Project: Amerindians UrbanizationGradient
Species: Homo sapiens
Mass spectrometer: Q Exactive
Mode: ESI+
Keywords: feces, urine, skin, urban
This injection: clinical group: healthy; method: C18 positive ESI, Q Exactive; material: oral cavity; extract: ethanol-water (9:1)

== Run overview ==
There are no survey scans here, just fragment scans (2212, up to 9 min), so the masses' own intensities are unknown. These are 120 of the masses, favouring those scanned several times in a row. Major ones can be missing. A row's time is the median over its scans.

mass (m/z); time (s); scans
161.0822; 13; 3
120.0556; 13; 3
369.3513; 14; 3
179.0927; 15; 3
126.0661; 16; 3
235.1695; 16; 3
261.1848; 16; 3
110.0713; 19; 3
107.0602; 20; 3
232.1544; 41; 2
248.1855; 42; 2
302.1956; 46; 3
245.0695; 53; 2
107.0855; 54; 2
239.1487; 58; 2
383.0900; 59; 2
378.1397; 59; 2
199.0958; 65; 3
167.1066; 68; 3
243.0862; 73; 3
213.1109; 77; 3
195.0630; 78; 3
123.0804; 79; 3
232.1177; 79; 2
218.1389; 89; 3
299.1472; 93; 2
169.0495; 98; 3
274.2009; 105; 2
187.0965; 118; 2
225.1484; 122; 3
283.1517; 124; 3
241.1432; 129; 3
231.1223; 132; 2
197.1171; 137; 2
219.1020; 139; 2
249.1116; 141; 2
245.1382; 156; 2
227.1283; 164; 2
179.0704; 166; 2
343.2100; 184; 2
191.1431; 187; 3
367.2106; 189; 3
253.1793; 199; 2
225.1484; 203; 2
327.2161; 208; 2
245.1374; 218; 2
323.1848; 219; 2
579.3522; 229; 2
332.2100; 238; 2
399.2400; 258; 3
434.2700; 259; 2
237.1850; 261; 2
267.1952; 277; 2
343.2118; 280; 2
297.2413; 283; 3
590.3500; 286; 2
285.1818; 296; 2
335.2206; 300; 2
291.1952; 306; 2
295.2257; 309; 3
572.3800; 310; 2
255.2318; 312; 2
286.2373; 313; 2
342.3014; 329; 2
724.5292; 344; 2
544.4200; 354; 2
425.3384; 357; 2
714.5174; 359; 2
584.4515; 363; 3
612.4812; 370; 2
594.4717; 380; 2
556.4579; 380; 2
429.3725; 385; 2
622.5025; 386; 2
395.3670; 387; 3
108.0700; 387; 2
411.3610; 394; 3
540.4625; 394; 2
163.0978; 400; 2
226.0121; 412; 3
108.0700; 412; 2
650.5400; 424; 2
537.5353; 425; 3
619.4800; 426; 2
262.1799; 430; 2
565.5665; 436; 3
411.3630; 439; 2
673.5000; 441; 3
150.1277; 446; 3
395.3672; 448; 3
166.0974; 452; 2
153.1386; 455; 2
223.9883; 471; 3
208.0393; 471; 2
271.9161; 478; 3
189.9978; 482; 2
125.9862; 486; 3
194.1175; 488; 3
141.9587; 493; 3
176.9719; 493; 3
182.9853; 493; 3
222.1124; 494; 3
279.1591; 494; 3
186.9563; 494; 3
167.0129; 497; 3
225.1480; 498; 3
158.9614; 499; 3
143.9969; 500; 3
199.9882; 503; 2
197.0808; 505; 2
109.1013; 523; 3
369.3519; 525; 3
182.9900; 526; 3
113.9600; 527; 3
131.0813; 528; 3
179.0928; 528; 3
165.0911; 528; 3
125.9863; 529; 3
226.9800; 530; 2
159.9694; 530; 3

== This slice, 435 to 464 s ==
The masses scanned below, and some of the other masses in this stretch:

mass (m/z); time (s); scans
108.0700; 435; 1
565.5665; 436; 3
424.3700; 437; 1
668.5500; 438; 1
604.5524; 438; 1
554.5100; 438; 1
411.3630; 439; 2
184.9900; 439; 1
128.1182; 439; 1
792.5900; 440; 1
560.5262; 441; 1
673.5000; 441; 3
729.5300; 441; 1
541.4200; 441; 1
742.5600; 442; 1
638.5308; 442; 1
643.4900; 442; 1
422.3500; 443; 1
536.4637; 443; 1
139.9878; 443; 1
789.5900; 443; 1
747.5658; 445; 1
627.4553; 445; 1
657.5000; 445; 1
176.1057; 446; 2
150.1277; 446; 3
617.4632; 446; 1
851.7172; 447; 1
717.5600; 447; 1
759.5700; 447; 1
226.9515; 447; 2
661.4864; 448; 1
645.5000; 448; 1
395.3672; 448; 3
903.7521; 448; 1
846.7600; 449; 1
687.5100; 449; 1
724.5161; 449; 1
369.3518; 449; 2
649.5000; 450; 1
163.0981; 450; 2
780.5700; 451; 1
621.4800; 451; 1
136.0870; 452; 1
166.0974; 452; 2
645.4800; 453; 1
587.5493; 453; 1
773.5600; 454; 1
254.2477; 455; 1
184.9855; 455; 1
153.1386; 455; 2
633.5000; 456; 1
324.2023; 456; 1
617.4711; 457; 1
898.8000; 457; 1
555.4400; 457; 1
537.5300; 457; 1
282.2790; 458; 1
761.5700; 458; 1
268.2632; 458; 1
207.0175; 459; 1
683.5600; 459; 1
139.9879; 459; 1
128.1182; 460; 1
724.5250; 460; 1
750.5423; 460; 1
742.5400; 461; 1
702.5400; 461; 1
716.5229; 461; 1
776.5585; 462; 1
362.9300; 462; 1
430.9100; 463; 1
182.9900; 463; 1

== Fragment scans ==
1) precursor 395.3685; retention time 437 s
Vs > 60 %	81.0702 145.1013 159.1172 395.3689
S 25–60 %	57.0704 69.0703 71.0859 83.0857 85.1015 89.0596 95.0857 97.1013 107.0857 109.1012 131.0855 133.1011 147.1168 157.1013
C29H47+; most likely C29H50O2 as [M+H-2H2O]+. No structure assigned. Confidence 0.85.
Fragment ions:
57.0704: C4H9+
69.0703: C5H9+
71.0859: C5H11+
81.0702: C6H9+
83.0857: C6H11+
85.1015: C6H13+
95.0857: C7H11+
97.1013: C7H13+
107.0857: C8H11+
109.1012: C8H13+
131.0855: C10H11+
145.1013: C11H13+
147.1168: C11H15+
157.1013: C12H13+
159.1172: C12H15+
395.3689: C29H47+ (precursor)

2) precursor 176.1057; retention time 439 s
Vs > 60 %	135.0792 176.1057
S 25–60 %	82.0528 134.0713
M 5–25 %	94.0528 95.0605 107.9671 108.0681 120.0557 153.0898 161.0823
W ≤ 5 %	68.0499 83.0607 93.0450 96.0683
Small ions: 161.0823 C8H9N4+, 134.0713 C7H8N3+, 120.0557 C6H6N3+. No formula scored well. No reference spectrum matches.

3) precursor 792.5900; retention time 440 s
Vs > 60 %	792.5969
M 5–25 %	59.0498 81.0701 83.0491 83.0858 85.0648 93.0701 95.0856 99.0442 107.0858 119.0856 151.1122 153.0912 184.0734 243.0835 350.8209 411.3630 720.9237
ether phosphatidylcholine; PC O-38:6; C46H82NO7P; [M+H]+.
Fragment ions:
59.0498: C3H7O+
81.0701: C6H9+
83.0491: C5H7O+
83.0858: C6H11+
85.0648: C5H9O+
93.0701: C7H9+
95.0856: C7H11+
99.0442: C5H7O2+
107.0858: C8H11+
119.0856: C9H11+
151.1122: C10H15O+
153.0912: C9H13O2+
184.0734: C5H15NO4P+
411.3630: C29H47O+
792.5969: C46H83NO7P+ (precursor)

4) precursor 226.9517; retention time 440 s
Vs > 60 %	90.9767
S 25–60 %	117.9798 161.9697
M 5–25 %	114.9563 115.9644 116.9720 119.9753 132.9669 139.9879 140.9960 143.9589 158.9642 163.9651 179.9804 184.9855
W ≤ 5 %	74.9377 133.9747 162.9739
Likely salt cluster ion. Confidence 0.80.

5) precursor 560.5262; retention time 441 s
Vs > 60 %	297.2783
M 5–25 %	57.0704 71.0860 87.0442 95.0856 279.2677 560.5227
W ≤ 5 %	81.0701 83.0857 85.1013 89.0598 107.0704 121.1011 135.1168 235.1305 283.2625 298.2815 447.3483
Small ions: 95.0856 C7H11+, 87.0442 C4H7O2+, 71.0860 C5H11+, 57.0704 C4H9+. Candidate ion formulas, none certain: C33H70NO5+, score 0.41. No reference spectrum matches.

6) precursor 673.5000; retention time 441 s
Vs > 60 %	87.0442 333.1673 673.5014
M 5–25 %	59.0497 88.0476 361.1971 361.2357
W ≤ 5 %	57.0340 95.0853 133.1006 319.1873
Small ions: 87.0442 C4H7O2+, 59.0497 C3H7O+. No formula scored well. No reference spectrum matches.

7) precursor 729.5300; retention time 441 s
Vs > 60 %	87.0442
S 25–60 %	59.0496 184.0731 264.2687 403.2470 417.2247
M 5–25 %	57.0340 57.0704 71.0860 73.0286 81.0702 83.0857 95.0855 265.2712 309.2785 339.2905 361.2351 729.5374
Small ions: 95.0855 C7H11+, 87.0442 C4H7O2+, 83.0857 C6H11+, 81.0702 C6H9+, 73.0286 C3H5O2+, 71.0860 C5H11+, 59.0496 C3H7O+, 57.0704 C4H9+, 57.0340 C3H5O+. No formula scored well. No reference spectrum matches.

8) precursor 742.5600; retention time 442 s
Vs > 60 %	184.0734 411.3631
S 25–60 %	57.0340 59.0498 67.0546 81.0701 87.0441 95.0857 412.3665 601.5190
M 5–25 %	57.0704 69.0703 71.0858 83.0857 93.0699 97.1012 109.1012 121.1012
Small ions: 109.1012 C8H13+, 97.1012 C7H13+, 95.0857 C7H11+, 93.0699 C7H9+, 87.0441 C4H7O2+, 83.0857 C6H11+, 81.0701 C6H9+, 71.0858 C5H11+, 69.0703 C5H9+, 67.0546 C5H7+, 59.0498 C3H7O+, 57.0704 C4H9+, 57.0340 C3H5O+. No formula scored well. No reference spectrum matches.

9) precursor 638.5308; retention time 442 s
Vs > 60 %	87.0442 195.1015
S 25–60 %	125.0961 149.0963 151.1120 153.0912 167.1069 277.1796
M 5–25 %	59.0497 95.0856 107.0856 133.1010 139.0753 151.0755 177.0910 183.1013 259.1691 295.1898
Small ions: 151.1120 C10H15O+, 149.0963 C10H13O+, 107.0856 C8H11+, 95.0856 C7H11+, 87.0442 C4H7O2+, 59.0497 C3H7O+. No formula scored well. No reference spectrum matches.

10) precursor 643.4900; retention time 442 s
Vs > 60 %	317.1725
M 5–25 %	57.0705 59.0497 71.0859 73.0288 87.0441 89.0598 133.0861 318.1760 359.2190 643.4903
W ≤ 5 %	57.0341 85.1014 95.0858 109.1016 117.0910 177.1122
Small ions: 89.0598 C4H9O2+, 87.0441 C4H7O2+, 73.0288 C3H5O2+, 71.0859 C5H11+, 59.0497 C3H7O+, 57.0705 C4H9+. Candidate ion formulas, none certain: C35H67N2O8+, score 0.44. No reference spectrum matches.

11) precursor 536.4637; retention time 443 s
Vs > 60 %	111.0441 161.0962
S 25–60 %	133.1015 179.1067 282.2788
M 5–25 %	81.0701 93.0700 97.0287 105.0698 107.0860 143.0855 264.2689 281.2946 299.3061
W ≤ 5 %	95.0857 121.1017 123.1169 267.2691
Small ions: 143.0855 C11H11+, 111.0441 C6H7O2+, 107.0860 C8H11+, 105.0698 C8H9+, 97.0287 C5H5O2+, 93.0700 C7H9+, 81.0701 C6H9+. No formula scored well. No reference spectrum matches.

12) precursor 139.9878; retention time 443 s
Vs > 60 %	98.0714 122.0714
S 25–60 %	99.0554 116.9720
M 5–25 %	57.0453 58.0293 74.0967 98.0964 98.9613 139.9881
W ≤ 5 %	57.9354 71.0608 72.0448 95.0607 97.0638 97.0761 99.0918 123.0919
Likely inorganic or metal-containing ion. A better scan would help confirm this. Confidence 0.78.

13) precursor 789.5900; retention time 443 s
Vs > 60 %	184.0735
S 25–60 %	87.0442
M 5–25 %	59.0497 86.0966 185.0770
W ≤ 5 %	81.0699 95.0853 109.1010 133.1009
C46H82N2O6P+; most likely C46H81N2O6P as [M+H]+. No structure assigned. A better scan would help confirm this. Confidence 0.81.
Fragment ions:
59.0497: C3H7O+
86.0966: C5H12N+
87.0442: C4H7O2+
184.0735: C5H15NO4P+

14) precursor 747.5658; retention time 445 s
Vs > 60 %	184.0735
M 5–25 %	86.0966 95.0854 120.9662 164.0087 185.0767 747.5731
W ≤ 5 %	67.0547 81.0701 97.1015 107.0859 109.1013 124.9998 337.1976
Ion formula probably C40H80N2O8P+. Another ion of the same compound would help confirm this. Confidence 0.56.
Fragment ions:
86.0966: C5H12N+
95.0854: C7H11+
109.1013: C8H13+
124.9998: C2H6O4P+
184.0735: C5H15NO4P+
747.5731: C40H80N2O8P+ (precursor)

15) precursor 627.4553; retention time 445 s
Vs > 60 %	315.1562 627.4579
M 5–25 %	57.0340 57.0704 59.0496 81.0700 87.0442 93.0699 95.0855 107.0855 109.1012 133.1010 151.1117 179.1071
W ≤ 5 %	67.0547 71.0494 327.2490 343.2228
Small ions: 151.1117 C10H15O+, 109.1012 C8H13+, 107.0855 C8H11+, 95.0855 C7H11+, 93.0699 C7H9+, 87.0442 C4H7O2+, 81.0700 C6H9+, 59.0496 C3H7O+, 57.0704 C4H9+, 57.0340 C3H5O+. No formula scored well. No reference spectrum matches.

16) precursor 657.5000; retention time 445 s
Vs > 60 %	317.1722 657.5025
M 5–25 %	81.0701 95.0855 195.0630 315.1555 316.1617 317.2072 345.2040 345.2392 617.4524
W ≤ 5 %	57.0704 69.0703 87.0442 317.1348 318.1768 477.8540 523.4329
Small ions: 95.0855 C7H11+, 81.0701 C6H9+. No formula scored well. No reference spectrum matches.

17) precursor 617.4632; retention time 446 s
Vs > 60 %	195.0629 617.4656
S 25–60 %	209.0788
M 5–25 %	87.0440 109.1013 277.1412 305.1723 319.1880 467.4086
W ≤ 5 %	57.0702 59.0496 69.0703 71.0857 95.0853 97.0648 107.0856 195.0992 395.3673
Small ions: 109.1013 C8H13+, 95.0853 C7H11+, 87.0440 C4H7O2+, 71.0857 C5H11+, 57.0702 C4H9+. No formula scored well. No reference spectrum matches.

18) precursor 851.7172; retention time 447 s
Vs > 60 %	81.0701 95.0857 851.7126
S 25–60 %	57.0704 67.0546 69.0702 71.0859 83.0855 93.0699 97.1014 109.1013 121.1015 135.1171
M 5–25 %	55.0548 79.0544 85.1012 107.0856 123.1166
Small ions: 135.1171 C10H15+, 123.1166 C9H15+, 109.1013 C8H13+, 107.0856 C8H11+, 97.1014 C7H13+, 95.0857 C7H11+, 93.0699 C7H9+, 85.1012 C6H13+, 83.0855 C6H11+, 81.0701 C6H9+, 79.0544 C6H7+, 71.0859 C5H11+, 69.0702 C5H9+, 67.0546 C5H7+, 57.0704 C4H9+, 55.0548 C4H7+. No formula scored well. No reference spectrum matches.

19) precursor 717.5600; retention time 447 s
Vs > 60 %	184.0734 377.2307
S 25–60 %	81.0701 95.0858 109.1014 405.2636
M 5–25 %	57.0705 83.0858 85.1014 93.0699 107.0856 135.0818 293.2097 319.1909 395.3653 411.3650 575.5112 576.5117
Small ions: 109.1014 C8H13+, 107.0856 C8H11+, 95.0858 C7H11+, 93.0699 C7H9+, 85.1014 C6H13+, 83.0858 C6H11+, 81.0701 C6H9+, 57.0705 C4H9+. No formula scored well. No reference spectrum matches.

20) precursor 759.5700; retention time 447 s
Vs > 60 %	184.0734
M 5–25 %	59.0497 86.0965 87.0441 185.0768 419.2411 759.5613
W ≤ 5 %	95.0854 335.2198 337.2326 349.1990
Small ions: 87.0441 C4H7O2+, 86.0965 C5H12N+, 59.0497 C3H7O+. No formula scored well. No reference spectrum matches.

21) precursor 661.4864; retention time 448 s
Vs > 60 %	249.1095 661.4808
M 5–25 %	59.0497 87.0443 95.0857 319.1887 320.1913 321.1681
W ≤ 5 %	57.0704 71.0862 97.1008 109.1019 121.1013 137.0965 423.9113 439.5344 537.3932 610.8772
Small ions: 95.0857 C7H11+, 87.0443 C4H7O2+, 59.0497 C3H7O+. No formula scored well. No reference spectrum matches.

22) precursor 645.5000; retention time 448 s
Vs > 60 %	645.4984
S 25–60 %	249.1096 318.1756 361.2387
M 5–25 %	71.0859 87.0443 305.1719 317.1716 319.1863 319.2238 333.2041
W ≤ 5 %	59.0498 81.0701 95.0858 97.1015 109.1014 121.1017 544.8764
Small ions: 109.1014 C8H13+, 97.1015 C7H13+, 95.0858 C7H11+, 87.0443 C4H7O2+, 81.0701 C6H9+, 71.0859 C5H11+, 59.0498 C3H7O+. No formula scored well. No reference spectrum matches.

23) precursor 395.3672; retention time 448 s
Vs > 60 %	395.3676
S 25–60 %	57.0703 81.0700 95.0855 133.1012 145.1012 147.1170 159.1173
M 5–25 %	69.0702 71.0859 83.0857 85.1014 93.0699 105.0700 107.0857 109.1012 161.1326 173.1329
C29H47+; most likely C29H50O2 as [M+H-2H2O]+. No structure assigned. Confidence 0.86.
Fragment ions:
57.0703: C4H9+
69.0702: C5H9+
71.0859: C5H11+
81.0700: C6H9+
83.0857: C6H11+
85.1014: C6H13+
93.0699: C7H9+
95.0855: C7H11+
105.0700: C8H9+
107.0857: C8H11+
109.1012: C8H13+
145.1012: C11H13+
147.1170: C11H15+
159.1173: C12H15+
161.1326: C12H17+
173.1329: C13H17+
395.3676: C29H47+ (precursor)

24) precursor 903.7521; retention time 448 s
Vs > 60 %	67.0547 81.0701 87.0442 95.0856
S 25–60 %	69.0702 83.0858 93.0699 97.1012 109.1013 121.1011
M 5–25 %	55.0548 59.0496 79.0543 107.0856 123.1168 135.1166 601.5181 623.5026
Small ions: 135.1166 C10H15+, 123.1168 C9H15+, 109.1013 C8H13+, 107.0856 C8H11+, 97.1012 C7H13+, 95.0856 C7H11+, 93.0699 C7H9+, 87.0442 C4H7O2+, 83.0858 C6H11+, 81.0701 C6H9+, 79.0543 C6H7+, 69.0702 C5H9+, 67.0547 C5H7+, 59.0496 C3H7O+, 55.0548 C4H7+. No formula scored well. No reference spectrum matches.

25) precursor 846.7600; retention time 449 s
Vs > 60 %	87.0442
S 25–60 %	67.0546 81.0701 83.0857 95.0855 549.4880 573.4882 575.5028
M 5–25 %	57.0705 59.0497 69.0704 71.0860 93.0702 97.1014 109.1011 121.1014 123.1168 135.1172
Ion formula probably C53H100NO6+.
Fragment ions:
57.0705: C4H9+
59.0497: C3H7O+
67.0546: C5H7+
69.0704: C5H9+
71.0860: C5H11+
81.0701: C6H9+
83.0857: C6H11+
87.0442: C4H7O2+
93.0702: C7H9+
95.0855: C7H11+
97.1014: C7H13+
109.1011: C8H13+
123.1168: C9H15+
135.1172: C10H15+
549.4880: C35H65O4+
573.4882: C37H65O4+
575.5028: C37H67O4+

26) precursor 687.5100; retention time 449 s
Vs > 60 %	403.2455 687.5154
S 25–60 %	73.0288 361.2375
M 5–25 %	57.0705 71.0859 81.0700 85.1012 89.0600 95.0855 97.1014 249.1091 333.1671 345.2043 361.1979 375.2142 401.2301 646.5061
Small ions: 97.1014 C7H13+, 95.0855 C7H11+, 89.0600 C4H9O2+, 85.1012 C6H13+, 81.0700 C6H9+, 73.0288 C3H5O2+, 71.0859 C5H11+, 57.0705 C4H9+. No formula scored well. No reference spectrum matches.

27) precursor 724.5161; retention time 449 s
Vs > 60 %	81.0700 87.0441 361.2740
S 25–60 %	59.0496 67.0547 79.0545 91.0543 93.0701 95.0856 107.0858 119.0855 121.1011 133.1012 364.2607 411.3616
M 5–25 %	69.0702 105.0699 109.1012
Small ions: 119.0855 C9H11+, 109.1012 C8H13+, 107.0858 C8H11+, 105.0699 C8H9+, 95.0856 C7H11+, 93.0701 C7H9+, 91.0543 C7H7+, 87.0441 C4H7O2+, 81.0700 C6H9+, 79.0545 C6H7+, 69.0702 C5H9+, 67.0547 C5H7+, 59.0496 C3H7O+. Often a marker: 91.0543 (benzyl or tropylium); isomers are possible. Candidate ion formulas, none certain: C44H70NO7+, score 0.34. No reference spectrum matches.

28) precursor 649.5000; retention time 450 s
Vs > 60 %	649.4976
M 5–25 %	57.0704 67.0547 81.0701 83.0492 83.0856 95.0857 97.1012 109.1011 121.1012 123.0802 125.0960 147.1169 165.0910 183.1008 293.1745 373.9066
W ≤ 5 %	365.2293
Small ions: 147.1169 C11H15+, 109.1011 C8H13+, 97.1012 C7H13+, 95.0857 C7H11+, 83.0856 C6H11+, 83.0492 C5H7O+, 81.0701 C6H9+, 67.0547 C5H7+, 57.0704 C4H9+. No formula scored well. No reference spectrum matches.

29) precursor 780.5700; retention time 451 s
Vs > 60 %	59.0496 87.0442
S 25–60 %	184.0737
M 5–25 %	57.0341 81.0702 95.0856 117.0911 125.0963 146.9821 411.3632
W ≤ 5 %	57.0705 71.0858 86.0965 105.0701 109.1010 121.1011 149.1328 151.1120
Small ions: 117.0911 C6H13O2+, 95.0856 C7H11+, 87.0442 C4H7O2+, 81.0702 C6H9+, 59.0496 C3H7O+, 57.0341 C3H5O+. No formula scored well. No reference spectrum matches.

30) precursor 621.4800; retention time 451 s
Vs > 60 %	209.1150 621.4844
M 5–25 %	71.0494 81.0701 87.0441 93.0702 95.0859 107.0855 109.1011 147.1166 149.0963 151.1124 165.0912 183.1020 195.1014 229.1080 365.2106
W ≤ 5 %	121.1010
Small ions: 151.1124 C10H15O+, 149.0963 C10H13O+, 147.1166 C11H15+, 109.1011 C8H13+, 107.0855 C8H11+, 95.0859 C7H11+, 93.0702 C7H9+, 87.0441 C4H7O2+, 81.0701 C6H9+, 71.0494 C4H7O+. No formula scored well. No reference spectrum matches.

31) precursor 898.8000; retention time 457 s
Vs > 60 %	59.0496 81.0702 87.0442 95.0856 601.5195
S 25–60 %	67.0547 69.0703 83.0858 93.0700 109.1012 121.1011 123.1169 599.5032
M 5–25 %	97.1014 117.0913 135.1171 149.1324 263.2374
Small ions: 149.1324 C11H17+, 135.1171 C10H15+, 123.1169 C9H15+, 117.0913 C6H13O2+, 109.1012 C8H13+, 97.1014 C7H13+, 95.0856 C7H11+, 93.0700 C7H9+, 87.0442 C4H7O2+, 83.0858 C6H11+, 81.0702 C6H9+, 69.0703 C5H9+, 67.0547 C5H7+, 59.0496 C3H7O+. No formula scored well. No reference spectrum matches.

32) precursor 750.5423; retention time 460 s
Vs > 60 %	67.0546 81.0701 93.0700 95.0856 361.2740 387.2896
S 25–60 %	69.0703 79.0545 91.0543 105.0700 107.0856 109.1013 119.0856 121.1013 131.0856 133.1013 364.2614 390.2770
Level 3: C43H76NO7P | [M+H]+ | PE O-38:6 or isomer. Sum composition; the individual chains are not resolved.
Fragment ions:
67.0546: C5H7+
79.0545: C6H7+
81.0701: C6H9+
91.0543: C7H7+
93.0700: C7H9+
95.0856: C7H11+
105.0700: C8H9+
107.0856: C8H11+
109.1013: C8H13+
119.0856: C9H11+
131.0856: C10H11+
361.2740: C23H37O3+
364.2614: C18H39NO4P+
387.2896: C25H39O3+
390.2770: C20H41NO4P+

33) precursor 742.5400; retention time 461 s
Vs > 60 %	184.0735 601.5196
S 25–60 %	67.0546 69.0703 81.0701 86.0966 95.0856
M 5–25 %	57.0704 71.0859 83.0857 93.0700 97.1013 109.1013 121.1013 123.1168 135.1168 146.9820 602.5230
The ion is C41H77NO8P+. Confidence 1.00.
Fragment ions:
57.0704: C4H9+
67.0546: C5H7+
69.0703: C5H9+
71.0859: C5H11+
81.0701: C6H9+
83.0857: C6H11+
86.0966: C5H12N+
93.0700: C7H9+
95.0856: C7H11+
97.1013: C7H13+
109.1013: C8H13+
123.1168: C9H15+
135.1168: C10H15+
184.0735: C5H15NO4P+
601.5196: C39H69O4+ (loss of C2H8NO4P)

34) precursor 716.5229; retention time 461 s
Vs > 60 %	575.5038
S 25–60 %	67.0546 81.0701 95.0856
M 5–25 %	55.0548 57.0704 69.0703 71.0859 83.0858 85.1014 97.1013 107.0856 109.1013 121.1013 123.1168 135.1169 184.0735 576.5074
The ion is C39H75NO8P+. Confidence 1.00.
Fragment ions:
55.0548: C4H7+
57.0704: C4H9+
67.0546: C5H7+
69.0703: C5H9+
71.0859: C5H11+
81.0701: C6H9+
83.0858: C6H11+
85.1014: C6H13+
95.0856: C7H11+
97.1013: C7H13+
107.0856: C8H11+
109.1013: C8H13+
123.1168: C9H15+
135.1169: C10H15+
184.0735: C5H15NO4P+
575.5038: C37H67O4+ (loss of C2H8NO4P)

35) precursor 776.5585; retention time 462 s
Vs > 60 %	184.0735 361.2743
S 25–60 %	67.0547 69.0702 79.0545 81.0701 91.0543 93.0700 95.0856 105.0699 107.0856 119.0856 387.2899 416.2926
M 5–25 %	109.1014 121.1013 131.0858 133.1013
The ion is C45H79NO7P+. Confidence 0.92.
Fragment ions:
67.0547: C5H7+
69.0702: C5H9+
79.0545: C6H7+
81.0701: C6H9+
91.0543: C7H7+
93.0700: C7H9+
95.0856: C7H11+
105.0699: C8H9+
107.0856: C8H11+
109.1014: C8H13+
119.0856: C9H11+
131.0858: C10H11+
184.0735: C5H15NO4P+
361.2743: C23H37O3+
387.2899: C25H39O3+
416.2926: C22H43NO4P+

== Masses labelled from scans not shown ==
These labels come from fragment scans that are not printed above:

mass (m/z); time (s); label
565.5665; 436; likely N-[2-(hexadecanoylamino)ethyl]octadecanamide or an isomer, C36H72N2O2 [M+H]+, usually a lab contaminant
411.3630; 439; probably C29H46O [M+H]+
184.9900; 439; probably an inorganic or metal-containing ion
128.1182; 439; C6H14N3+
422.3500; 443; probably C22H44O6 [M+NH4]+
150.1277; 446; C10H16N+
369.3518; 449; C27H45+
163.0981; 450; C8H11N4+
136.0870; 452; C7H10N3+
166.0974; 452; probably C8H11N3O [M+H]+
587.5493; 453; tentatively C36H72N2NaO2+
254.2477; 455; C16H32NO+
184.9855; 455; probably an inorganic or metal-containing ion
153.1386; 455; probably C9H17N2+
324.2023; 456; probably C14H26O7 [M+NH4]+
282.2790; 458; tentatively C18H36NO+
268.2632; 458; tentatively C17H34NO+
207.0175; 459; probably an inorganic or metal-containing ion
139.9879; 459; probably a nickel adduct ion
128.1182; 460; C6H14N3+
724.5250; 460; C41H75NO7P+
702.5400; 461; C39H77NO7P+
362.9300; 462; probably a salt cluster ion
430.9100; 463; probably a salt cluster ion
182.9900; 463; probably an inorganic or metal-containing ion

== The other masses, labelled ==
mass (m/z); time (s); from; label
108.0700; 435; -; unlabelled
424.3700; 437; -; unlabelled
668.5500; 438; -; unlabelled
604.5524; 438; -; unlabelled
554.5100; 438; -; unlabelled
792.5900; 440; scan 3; PC O-38:6, C46H82NO7P [M+H]+
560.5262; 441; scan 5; unlabelled
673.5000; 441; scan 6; unlabelled
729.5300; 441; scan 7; unlabelled
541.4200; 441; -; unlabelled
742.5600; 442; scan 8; unlabelled
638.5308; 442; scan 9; unlabelled
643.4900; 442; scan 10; unlabelled
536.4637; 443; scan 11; unlabelled
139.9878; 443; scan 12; probably an inorganic or metal-containing ion
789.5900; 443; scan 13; probably C46H81N2O6P [M+H]+
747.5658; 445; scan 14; tentatively C40H80N2O8P+
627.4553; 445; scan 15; unlabelled
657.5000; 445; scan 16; unlabelled
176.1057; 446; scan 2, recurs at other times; unlabelled (perhaps background, or a peak's tail)
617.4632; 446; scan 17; unlabelled
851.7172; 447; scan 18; unlabelled
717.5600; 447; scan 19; unlabelled
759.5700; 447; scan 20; unlabelled
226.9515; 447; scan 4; probably a salt cluster ion
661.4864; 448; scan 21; unlabelled
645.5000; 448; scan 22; unlabelled
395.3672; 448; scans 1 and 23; probably C29H50O2 [M+H-2H2O]+
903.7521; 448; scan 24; unlabelled
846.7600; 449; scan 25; tentatively C53H100NO6+
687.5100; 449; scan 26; unlabelled
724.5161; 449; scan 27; unlabelled
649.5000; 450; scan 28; unlabelled
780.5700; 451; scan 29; unlabelled
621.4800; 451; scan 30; unlabelled
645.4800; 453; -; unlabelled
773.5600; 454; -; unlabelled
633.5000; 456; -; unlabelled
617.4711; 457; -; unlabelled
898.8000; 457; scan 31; unlabelled
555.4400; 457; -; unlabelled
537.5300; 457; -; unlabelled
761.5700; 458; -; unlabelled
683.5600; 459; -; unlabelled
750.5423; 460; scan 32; tentatively PE O-38:6 or an isomer, C43H76NO7P [M+H]+
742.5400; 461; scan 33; C41H77NO8P+
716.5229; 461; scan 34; C39H75NO8P+
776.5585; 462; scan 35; C45H79NO7P+